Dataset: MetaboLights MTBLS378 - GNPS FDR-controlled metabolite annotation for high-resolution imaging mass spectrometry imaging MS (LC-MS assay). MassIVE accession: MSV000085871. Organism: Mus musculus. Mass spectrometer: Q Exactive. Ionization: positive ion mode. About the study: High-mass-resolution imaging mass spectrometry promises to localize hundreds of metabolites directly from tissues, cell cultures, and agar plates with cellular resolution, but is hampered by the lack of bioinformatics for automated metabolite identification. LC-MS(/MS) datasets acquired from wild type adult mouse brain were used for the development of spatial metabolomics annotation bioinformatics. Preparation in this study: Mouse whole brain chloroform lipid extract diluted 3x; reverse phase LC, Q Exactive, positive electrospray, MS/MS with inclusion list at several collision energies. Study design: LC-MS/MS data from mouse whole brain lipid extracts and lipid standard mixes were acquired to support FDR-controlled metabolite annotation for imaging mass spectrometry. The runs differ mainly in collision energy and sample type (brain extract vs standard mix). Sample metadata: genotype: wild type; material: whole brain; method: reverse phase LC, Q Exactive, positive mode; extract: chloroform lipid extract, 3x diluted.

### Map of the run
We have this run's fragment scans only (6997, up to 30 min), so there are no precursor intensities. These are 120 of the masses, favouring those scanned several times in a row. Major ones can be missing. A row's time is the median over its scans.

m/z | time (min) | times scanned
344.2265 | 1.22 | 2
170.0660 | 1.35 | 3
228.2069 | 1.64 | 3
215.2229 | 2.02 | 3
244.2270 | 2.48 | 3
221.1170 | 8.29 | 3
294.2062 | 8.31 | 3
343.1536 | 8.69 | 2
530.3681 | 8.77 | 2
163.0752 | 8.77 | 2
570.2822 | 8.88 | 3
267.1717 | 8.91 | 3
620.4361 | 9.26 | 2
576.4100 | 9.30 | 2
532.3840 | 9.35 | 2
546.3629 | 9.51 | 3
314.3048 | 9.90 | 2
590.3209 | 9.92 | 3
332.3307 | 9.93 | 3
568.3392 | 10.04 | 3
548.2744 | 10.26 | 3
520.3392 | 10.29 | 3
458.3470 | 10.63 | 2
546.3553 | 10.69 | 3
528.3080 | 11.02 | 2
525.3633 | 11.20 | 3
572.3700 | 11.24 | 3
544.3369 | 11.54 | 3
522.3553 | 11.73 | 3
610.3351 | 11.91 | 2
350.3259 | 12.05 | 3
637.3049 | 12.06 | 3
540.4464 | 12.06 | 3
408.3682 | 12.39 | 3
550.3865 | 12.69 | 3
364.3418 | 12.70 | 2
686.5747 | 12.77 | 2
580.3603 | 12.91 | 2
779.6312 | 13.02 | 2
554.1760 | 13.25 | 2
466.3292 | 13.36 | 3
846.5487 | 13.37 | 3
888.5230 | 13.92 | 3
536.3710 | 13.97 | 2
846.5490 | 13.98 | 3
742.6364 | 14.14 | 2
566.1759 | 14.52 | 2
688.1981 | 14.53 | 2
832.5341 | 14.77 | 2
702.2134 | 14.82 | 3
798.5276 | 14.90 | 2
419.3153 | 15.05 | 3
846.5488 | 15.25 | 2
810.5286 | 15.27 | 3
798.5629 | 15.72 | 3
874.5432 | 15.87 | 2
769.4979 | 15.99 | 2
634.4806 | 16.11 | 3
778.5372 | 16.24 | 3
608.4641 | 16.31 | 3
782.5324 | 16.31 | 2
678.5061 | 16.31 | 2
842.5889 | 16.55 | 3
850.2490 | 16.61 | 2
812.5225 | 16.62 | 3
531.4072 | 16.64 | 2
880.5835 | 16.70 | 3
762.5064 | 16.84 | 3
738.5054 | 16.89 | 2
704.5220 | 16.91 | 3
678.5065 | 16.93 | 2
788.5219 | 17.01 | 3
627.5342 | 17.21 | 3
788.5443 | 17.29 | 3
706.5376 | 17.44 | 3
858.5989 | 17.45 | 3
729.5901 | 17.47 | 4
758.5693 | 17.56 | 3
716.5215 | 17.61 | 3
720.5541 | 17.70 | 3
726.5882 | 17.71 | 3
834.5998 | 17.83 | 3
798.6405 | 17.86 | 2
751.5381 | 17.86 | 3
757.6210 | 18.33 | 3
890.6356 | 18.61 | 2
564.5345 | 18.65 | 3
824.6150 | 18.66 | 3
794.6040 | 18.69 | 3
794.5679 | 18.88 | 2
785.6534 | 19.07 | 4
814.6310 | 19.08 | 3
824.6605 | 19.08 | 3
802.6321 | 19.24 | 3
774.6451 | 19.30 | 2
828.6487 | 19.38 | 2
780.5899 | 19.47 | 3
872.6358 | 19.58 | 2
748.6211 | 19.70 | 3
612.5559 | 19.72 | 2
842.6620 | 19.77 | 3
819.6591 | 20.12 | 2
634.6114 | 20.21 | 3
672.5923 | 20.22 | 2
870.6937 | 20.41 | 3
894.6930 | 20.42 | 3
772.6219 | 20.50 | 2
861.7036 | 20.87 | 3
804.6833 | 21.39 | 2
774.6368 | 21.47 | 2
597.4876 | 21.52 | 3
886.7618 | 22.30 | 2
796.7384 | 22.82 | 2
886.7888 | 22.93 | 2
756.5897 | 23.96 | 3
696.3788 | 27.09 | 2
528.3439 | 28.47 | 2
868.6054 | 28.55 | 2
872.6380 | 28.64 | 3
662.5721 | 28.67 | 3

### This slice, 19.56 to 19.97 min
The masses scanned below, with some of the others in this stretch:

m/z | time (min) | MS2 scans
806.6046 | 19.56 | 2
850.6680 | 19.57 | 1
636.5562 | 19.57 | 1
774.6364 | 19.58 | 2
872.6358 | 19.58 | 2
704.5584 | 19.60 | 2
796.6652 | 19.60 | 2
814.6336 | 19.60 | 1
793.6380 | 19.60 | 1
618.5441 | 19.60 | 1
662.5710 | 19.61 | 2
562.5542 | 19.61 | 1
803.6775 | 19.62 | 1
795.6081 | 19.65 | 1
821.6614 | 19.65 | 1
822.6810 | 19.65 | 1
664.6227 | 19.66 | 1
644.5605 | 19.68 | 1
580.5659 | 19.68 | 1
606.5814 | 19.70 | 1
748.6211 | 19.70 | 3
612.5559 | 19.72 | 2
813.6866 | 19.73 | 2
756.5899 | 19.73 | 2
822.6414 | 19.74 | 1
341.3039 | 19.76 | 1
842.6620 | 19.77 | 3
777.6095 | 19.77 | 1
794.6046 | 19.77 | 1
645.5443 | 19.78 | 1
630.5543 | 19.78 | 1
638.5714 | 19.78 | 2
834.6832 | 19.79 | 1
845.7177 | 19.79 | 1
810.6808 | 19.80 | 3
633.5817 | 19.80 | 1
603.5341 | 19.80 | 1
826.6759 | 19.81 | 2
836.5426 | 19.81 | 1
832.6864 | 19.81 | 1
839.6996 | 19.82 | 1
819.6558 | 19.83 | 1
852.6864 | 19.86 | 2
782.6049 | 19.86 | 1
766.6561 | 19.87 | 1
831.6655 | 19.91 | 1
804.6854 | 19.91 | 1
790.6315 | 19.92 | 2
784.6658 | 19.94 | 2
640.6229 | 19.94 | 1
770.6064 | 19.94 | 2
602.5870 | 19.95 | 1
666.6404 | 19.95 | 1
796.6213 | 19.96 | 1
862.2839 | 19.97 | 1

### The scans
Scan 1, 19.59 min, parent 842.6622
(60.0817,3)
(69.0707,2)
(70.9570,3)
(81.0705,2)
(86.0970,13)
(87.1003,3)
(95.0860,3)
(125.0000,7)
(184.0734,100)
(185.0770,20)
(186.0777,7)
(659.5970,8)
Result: Level 3: PC 40:2 | C48H92NO8P | [M+H]+. Sum composition; the individual chains are not resolved.
Peak formulas, by exact mass: 125.0000: C2H6O4P+; 86.0970: C5H12N+

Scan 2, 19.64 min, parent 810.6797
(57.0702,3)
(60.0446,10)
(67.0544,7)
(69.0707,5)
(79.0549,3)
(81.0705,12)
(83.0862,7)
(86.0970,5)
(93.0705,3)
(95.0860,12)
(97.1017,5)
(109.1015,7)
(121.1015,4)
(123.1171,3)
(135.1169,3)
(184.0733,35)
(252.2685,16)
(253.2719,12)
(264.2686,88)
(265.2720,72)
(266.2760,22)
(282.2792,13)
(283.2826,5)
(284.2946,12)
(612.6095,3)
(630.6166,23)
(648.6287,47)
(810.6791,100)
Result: The fragments point to hexosylceramide: HexCer 18:1;O2/24:1, C48H91NO8, [M+H]+.
Peak formulas, by exact mass: 810.6791: C48H92NO8+ precursor; 282.2792: C18H36NO+; 264.2686: C18H34N+; 121.1015: C9H13+; 109.1015: C8H13+; 97.1017: C7H13+; 95.0860: C7H11+; 83.0862: C6H11+; 81.0705: C6H9+; 69.0707: C5H9+; 67.0544: C5H7+; 60.0446: C2H6NO+

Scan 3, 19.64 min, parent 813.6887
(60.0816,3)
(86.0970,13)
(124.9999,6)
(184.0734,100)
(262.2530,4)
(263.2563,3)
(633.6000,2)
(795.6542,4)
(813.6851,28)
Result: Lipid SM 42:2;O2 (C47H93N2O6P, [M+H]+); chains and positions are not fixed.
Peak formulas, by exact mass: 813.6851: C47H94N2O6P+ precursor; 262.2530: C18H32N+; 124.9999: C2H6O4P+; 86.0970: C5H12N+

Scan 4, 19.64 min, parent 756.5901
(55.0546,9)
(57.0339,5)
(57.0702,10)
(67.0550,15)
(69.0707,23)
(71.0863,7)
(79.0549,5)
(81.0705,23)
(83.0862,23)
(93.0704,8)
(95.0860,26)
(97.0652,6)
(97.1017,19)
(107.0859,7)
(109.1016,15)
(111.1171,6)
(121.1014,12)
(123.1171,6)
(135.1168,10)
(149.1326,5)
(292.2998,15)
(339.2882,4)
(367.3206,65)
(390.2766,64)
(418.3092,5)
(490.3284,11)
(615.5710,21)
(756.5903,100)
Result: Ion formula C43H83NO7P+; adduct and structure open. Class: Glycerophospholipids.
Peak formulas, by exact mass: 756.5903: C43H83NO7P+ precursor; 615.5710: C41H75O3+; 418.3092: C22H45NO4P+; 390.2766: C24H38O4+•; 292.2998: C20H38N+; 149.1326: C11H17+; 135.1168: C10H15+; 123.1171: C9H15+; 121.1014: C9H13+; 111.1171: C8H15+; 109.1016: C8H13+; 107.0859: C8H11+; 97.1017: C7H13+; 97.0652: C6H9O+; 95.0860: C7H11+; 93.0704: C7H9+; 83.0862: C6H11+; 81.0705: C6H9+; 79.0549: C6H7+; 71.0863: C5H11+; 69.0707: C5H9+; 67.0550: C5H7+; 57.0702: C4H9+; 57.0339: C3H5O+; 55.0546: C4H7+

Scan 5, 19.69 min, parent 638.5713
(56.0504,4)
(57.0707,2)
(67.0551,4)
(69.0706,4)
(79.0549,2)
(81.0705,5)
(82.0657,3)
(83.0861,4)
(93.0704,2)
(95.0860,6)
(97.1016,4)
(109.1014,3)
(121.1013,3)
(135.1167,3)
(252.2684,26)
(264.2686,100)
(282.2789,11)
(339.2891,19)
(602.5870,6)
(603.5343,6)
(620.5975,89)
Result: Best ion formula, uncertain: C39H76NO5+.

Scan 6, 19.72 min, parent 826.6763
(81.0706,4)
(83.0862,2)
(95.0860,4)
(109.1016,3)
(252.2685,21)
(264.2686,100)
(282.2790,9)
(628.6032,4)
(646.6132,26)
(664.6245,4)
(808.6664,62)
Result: Lipid HexCer 42:2;O3 (C48H91NO9, [M+H]+); chains and positions are not fixed.
Peak formulas, by exact mass: 808.6664: C48H90NO8+ loss of H2O; 664.6245: C42H82NO4+; 646.6132: C42H80NO3+; 264.2686: C18H34N+; 95.0860: C7H11+

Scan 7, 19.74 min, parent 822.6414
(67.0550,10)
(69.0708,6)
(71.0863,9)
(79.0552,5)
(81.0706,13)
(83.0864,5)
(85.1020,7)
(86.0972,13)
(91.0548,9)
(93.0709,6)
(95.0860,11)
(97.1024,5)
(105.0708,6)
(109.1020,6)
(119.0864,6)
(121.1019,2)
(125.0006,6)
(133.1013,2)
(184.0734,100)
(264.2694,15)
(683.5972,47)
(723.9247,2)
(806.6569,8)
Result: Low-mass fragments fit 119.0864 C9H11+, 109.1020 C8H13+, 105.0708 C8H9+, 95.0860 C7H11+, 93.0709 C7H9+, 91.0548 C7H7+, 86.0972 C5H12N+, 85.1020 C6H13+, 81.0706 C6H9+, 71.0863 C5H11+, 69.0708 C5H9+, 67.0550 C5H7+.

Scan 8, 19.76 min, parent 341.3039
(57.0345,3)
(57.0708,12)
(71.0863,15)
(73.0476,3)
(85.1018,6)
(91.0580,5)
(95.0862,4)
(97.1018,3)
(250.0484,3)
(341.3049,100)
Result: Likely the lipid MG 18:0 (C21H42O4, [M+H-H2O]+).
Peak formulas, by exact mass: 341.3049: C21H41O3+ precursor; 97.1018: C7H13+; 95.0862: C7H11+; 85.1018: C6H13+; 71.0863: C5H11+; 57.0708: C4H9+; 57.0345: C3H5O+

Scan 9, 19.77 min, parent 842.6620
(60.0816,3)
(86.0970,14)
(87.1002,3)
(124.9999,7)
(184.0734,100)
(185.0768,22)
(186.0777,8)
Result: phosphatidylcholine; PC 40:2; C48H92NO8P; [M+H]+.
Peak formulas, by exact mass: 124.9999: C2H6O4P+; 86.0970: C5H12N+

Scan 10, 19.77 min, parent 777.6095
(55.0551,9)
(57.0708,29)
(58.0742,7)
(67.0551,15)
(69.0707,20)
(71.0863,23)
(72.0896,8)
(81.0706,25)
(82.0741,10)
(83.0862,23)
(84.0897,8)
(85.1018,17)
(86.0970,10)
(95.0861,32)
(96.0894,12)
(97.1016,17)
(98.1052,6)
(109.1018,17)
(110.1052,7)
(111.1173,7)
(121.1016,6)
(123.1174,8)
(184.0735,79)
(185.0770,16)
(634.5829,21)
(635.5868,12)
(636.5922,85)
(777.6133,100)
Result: Best ion formula, uncertain: C42H86N2O8P+.
Peak formulas, by exact mass: 777.6133: C42H86N2O8P+ precursor; 635.5868: C36H80N2O4P+; 123.1174: C9H15+; 121.1016: C9H13+; 111.1173: C8H15+; 109.1018: C8H13+; 97.1016: C7H13+; 95.0861: C7H11+; 86.0970: C5H12N+; 85.1018: C6H13+; 83.0862: C6H11+; 81.0706: C6H9+; 71.0863: C5H11+; 69.0707: C5H9+; 67.0551: C5H7+; 57.0708: C4H9+; 55.0551: C4H7+

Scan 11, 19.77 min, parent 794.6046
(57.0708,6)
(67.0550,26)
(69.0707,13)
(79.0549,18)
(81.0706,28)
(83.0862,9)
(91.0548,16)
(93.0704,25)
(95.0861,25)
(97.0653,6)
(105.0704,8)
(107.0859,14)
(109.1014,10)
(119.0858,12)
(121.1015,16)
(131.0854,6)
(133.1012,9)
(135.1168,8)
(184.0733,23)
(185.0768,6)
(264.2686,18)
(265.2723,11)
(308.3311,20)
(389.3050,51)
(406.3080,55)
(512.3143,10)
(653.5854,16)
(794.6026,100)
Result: Low-mass fragments fit 135.1168 C10H15+, 133.1012 C10H13+, 131.0854 C10H11+, 121.1015 C9H13+, 119.0858 C9H11+, 109.1014 C8H13+, 107.0859 C8H11+, 105.0704 C8H9+, 97.0653 C6H9O+, 95.0861 C7H11+, 93.0704 C7H9+, 91.0548 C7H7+, 83.0862 C6H11+, 81.0706 C6H9+, 79.0549 C6H7+, 69.0707 C5H9+, 67.0550 C5H7+.

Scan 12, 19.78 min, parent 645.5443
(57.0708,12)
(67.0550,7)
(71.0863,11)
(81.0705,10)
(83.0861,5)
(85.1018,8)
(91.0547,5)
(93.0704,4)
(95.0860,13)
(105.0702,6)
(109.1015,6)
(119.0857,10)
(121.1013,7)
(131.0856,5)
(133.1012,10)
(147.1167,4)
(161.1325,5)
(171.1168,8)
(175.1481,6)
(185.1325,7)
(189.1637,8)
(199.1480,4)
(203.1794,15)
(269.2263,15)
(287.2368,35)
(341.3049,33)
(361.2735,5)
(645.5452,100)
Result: Ion formula C41H73O5+; adduct and structure open. Class: Glycerolipids.
Peak formulas, by exact mass: 645.5452: C41H73O5+ precursor; 269.2263: C20H29+; 203.1794: C15H23+; 199.1480: C15H19+; 189.1637: C14H21+; 185.1325: C14H17+; 175.1481: C13H19+; 171.1168: C13H15+; 161.1325: C12H17+; 147.1167: C11H15+; 133.1012: C10H13+; 131.0856: C10H11+; 121.1013: C9H13+; 119.0857: C9H11+; 109.1015: C8H13+; 105.0702: C8H9+; 95.0860: C7H11+; 93.0704: C7H9+; 91.0547: C7H7+; 85.1018: C6H13+; 83.0861: C6H11+; 81.0705: C6H9+; 71.0863: C5H11+; 67.0550: C5H7+; 57.0708: C4H9+

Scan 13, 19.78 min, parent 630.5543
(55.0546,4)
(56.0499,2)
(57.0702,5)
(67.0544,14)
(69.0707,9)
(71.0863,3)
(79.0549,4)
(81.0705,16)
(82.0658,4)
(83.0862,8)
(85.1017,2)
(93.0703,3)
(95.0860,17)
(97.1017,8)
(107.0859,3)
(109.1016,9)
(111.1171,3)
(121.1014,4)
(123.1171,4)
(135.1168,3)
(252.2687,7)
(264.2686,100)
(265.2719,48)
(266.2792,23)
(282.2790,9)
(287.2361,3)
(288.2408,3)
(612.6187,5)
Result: Low-mass fragments fit 109.1016 C8H13+, 97.1017 C7H13+, 95.0860 C7H11+, 83.0862 C6H11+, 81.0705 C6H9+, 69.0707 C5H9+, 67.0544 C5H7+.

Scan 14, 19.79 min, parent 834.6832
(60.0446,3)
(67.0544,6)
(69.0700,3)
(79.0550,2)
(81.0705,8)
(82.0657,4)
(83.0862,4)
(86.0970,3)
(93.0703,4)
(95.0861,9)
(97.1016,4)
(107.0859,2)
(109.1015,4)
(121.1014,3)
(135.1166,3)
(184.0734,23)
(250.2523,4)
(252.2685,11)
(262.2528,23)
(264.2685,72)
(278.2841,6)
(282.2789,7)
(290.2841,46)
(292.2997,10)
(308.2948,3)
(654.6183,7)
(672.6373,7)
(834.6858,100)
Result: Low-mass fragments fit 109.1015 C8H13+, 97.1016 C7H13+, 95.0861 C7H11+, 93.0703 C7H9+, 83.0862 C6H11+, 81.0705 C6H9+, 67.0544 C5H7+.

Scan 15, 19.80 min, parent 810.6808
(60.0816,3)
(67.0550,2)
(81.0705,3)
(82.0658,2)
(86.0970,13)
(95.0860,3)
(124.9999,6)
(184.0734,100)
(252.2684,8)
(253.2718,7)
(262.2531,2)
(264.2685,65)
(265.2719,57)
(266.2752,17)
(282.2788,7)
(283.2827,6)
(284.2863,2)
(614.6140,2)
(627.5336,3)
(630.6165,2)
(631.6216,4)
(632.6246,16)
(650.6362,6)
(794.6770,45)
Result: Level 3: HexCer 18:1;O2/24:1 | C48H91NO8 | [M+H]+.
Peak formulas, by exact mass: 631.6216: C46H79+

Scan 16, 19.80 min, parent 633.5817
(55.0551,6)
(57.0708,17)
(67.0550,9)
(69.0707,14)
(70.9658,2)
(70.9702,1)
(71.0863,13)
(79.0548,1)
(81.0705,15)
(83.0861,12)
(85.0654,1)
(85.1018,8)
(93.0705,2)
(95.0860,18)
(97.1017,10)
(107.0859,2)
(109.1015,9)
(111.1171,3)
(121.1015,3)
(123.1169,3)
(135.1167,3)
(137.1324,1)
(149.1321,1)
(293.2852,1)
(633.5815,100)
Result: Best ion formula, uncertain: C41H77O4+.
Peak formulas, by exact mass: 633.5815: C41H77O4+ precursor; 149.1321: C11H17+; 137.1324: C10H17+; 135.1167: C10H15+; 123.1169: C9H15+; 121.1015: C9H13+; 111.1171: C8H15+; 109.1015: C8H13+; 107.0859: C8H11+; 97.1017: C7H13+; 95.0860: C7H11+; 93.0705: C7H9+; 85.1018: C6H13+; 83.0861: C6H11+; 81.0705: C6H9+; 79.0548: C6H7+; 71.0863: C5H11+; 69.0707: C5H9+; 67.0550: C5H7+; 57.0708: C4H9+; 55.0551: C4H7+

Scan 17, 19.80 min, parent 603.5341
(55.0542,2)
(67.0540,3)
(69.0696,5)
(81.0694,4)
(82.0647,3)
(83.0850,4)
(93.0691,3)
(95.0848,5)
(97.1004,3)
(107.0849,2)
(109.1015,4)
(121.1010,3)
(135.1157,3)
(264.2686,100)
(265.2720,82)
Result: Ion formula C39H71O4+; adduct and structure open. Some main peaks are unassigned, so the spectrum may be mixed.

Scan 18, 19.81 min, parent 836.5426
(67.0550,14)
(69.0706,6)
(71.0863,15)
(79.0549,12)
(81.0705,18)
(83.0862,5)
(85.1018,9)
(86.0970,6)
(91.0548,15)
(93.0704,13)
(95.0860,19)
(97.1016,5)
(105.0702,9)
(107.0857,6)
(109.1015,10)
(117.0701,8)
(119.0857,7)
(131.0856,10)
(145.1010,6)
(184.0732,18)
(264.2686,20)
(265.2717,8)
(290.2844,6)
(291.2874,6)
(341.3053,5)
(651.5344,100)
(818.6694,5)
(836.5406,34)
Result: Ion formula C46H79NO10P+; adduct and structure open. Class: Glycerophospholipids.
Peak formulas, by exact mass: 836.5406: C46H79NO10P+ precursor; 341.3053: C21H41O3+; 290.2844: C20H36N+; 264.2686: C18H34N+; 145.1010: C11H13+; 131.0856: C10H11+; 119.0857: C9H11+; 117.0701: C9H9+; 109.1015: C8H13+; 107.0857: C8H11+; 105.0702: C8H9+; 97.1016: C7H13+; 95.0860: C7H11+; 93.0704: C7H9+; 91.0548: C7H7+; 86.0970: C5H12N+; 85.1018: C6H13+; 83.0862: C6H11+; 81.0705: C6H9+; 79.0549: C6H7+; 71.0863: C5H11+; 69.0706: C5H9+; 67.0550: C5H7+

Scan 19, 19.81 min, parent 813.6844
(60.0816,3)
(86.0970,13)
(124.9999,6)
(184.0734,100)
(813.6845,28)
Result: [M+H]+ of SM 42:2;O2, C47H93N2O6P (rule-based lipid annotation).
Peak formulas, by exact mass: 813.6845: C47H94N2O6P+ precursor; 124.9999: C2H6O4P+; 86.0970: C5H12N+

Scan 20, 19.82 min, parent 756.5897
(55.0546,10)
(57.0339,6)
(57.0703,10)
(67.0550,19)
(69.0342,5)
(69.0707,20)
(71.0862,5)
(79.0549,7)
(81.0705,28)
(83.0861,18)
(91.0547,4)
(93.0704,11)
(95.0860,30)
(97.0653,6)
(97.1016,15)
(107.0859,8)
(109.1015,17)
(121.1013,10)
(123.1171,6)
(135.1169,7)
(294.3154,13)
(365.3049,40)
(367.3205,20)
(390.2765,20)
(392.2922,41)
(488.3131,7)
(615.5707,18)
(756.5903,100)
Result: Ion formula C43H83NO7P+; adduct and structure open.
Peak formulas, by exact mass: 756.5903: C43H83NO7P+ precursor; 392.2922: C24H40O4+•; 390.2765: C24H38O4+•; 135.1169: C10H15+; 123.1171: C9H15+; 121.1013: C9H13+; 109.1015: C8H13+; 107.0859: C8H11+; 97.1016: C7H13+; 97.0653: C6H9O+; 95.0860: C7H11+; 93.0704: C7H9+; 91.0547: C7H7+; 83.0861: C6H11+; 81.0705: C6H9+; 79.0549: C6H7+; 71.0862: C5H11+; 69.0707: C5H9+; 69.0342: C4H5O+; 67.0550: C5H7+; 57.0703: C4H9+; 57.0339: C3H5O+; 55.0546: C4H7+

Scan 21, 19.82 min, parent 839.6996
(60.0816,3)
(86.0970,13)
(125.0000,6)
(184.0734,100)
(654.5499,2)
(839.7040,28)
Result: [M+H]+ of SM 44:3;O2, C49H95N2O6P (rule-based lipid annotation).
Peak formulas, by exact mass: 839.7040: C49H96N2O6P+ precursor; 125.0000: C2H6O4P+; 86.0970: C5H12N+

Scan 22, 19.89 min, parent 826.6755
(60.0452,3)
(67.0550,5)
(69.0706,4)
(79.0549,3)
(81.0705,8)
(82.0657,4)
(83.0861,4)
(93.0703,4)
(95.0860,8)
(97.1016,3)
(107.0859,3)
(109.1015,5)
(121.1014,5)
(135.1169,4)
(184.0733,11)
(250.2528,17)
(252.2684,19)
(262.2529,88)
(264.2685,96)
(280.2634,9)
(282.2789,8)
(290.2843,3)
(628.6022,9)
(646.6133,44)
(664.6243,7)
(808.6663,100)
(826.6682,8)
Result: Lipid HexCer 42:2;O3 (C48H91NO9, [M+H]+); chains and positions are not fixed.
Peak formulas, by exact mass: 808.6663: C48H90NO8+ loss of H2O; 664.6243: C42H82NO4+; 646.6133: C42H80NO3+; 264.2685: C18H34N+; 262.2529: C18H32N+; 121.1014: C9H13+; 109.1015: C8H13+; 95.0860: C7H11+; 81.0705: C6H9+; 67.0550: C5H7+

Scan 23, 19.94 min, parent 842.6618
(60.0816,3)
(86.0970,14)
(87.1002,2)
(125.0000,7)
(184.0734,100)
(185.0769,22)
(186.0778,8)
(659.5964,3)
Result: phosphatidylcholine; PC 40:2; C48H92NO8P; [M+H]+. Sum composition; the individual chains are not resolved.
Peak formulas, by exact mass: 125.0000: C2H6O4P+; 86.0970: C5H12N+

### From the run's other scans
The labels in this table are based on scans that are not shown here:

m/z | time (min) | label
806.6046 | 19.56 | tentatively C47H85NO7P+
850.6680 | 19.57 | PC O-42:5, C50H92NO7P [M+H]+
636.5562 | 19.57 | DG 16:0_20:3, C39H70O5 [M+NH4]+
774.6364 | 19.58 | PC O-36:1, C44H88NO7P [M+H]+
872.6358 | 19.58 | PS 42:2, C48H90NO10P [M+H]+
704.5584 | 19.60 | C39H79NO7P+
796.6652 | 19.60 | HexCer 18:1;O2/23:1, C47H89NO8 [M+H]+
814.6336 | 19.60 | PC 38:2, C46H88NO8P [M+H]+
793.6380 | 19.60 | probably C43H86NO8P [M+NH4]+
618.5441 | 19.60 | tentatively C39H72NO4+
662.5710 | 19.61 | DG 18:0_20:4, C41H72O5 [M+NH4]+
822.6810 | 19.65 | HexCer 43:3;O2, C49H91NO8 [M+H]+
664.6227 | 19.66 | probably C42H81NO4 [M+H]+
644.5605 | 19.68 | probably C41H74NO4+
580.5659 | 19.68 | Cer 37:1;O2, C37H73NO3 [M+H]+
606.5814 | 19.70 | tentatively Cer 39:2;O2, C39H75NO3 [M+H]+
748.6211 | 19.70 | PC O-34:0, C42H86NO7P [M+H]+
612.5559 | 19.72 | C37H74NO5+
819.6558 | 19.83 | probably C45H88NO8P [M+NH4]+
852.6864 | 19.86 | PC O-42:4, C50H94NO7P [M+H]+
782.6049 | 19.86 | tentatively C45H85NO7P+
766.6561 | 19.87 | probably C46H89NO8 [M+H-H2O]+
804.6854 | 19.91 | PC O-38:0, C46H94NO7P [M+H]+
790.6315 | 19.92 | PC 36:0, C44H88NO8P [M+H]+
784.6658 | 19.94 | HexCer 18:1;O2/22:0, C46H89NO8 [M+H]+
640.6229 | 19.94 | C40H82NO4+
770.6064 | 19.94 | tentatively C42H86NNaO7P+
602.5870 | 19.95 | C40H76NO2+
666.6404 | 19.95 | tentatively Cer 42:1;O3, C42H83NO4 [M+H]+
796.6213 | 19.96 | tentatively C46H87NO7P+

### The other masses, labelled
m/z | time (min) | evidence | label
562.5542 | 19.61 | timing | probably [M+H-H2O]+ of the molecule that gives 580.5659 (Cer 37:1;O2)
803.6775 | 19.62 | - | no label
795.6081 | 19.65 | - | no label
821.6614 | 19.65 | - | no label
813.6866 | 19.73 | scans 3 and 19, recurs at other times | SM 42:2;O2, C47H93N2O6P [M+H]+ (perhaps background, or a peak's tail)
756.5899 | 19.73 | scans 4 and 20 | C43H83NO7P+
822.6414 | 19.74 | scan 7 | no label
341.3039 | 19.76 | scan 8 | likely MG 18:0, C21H42O4 [M+H-H2O]+
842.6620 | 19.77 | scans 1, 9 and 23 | PC 40:2, C48H92NO8P [M+H]+
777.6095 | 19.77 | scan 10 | tentatively C42H86N2O8P+
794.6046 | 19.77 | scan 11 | no label
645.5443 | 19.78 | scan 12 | C41H73O5+
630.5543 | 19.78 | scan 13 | no label
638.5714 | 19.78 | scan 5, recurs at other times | tentatively C39H76NO5+ (perhaps background, or a peak's tail)
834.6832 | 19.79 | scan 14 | no label
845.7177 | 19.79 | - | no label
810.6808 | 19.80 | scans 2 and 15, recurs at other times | HexCer 18:1;O2/24:1, C48H91NO8 [M+H]+ (perhaps background, or a peak's tail)
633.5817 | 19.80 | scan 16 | tentatively C41H77O4+
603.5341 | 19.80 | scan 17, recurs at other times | probably C39H71O4+ (the spectrum may be mixed) (perhaps background, or a peak's tail)
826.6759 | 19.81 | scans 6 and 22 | HexCer 42:2;O3, C48H91NO9 [M+H]+
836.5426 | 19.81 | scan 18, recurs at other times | C46H79NO10P+ (perhaps background, or a peak's tail)
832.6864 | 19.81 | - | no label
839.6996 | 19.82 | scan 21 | SM 44:3;O2, C49H95N2O6P [M+H]+
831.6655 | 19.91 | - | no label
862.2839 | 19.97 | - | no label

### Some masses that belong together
- At 19.68 min, 2 masses probably come from one molecule, Cer 37:1;O2 (C37H73NO3): 580.5659 [M+H]+ and 562.5542 [M+H-H2O]+.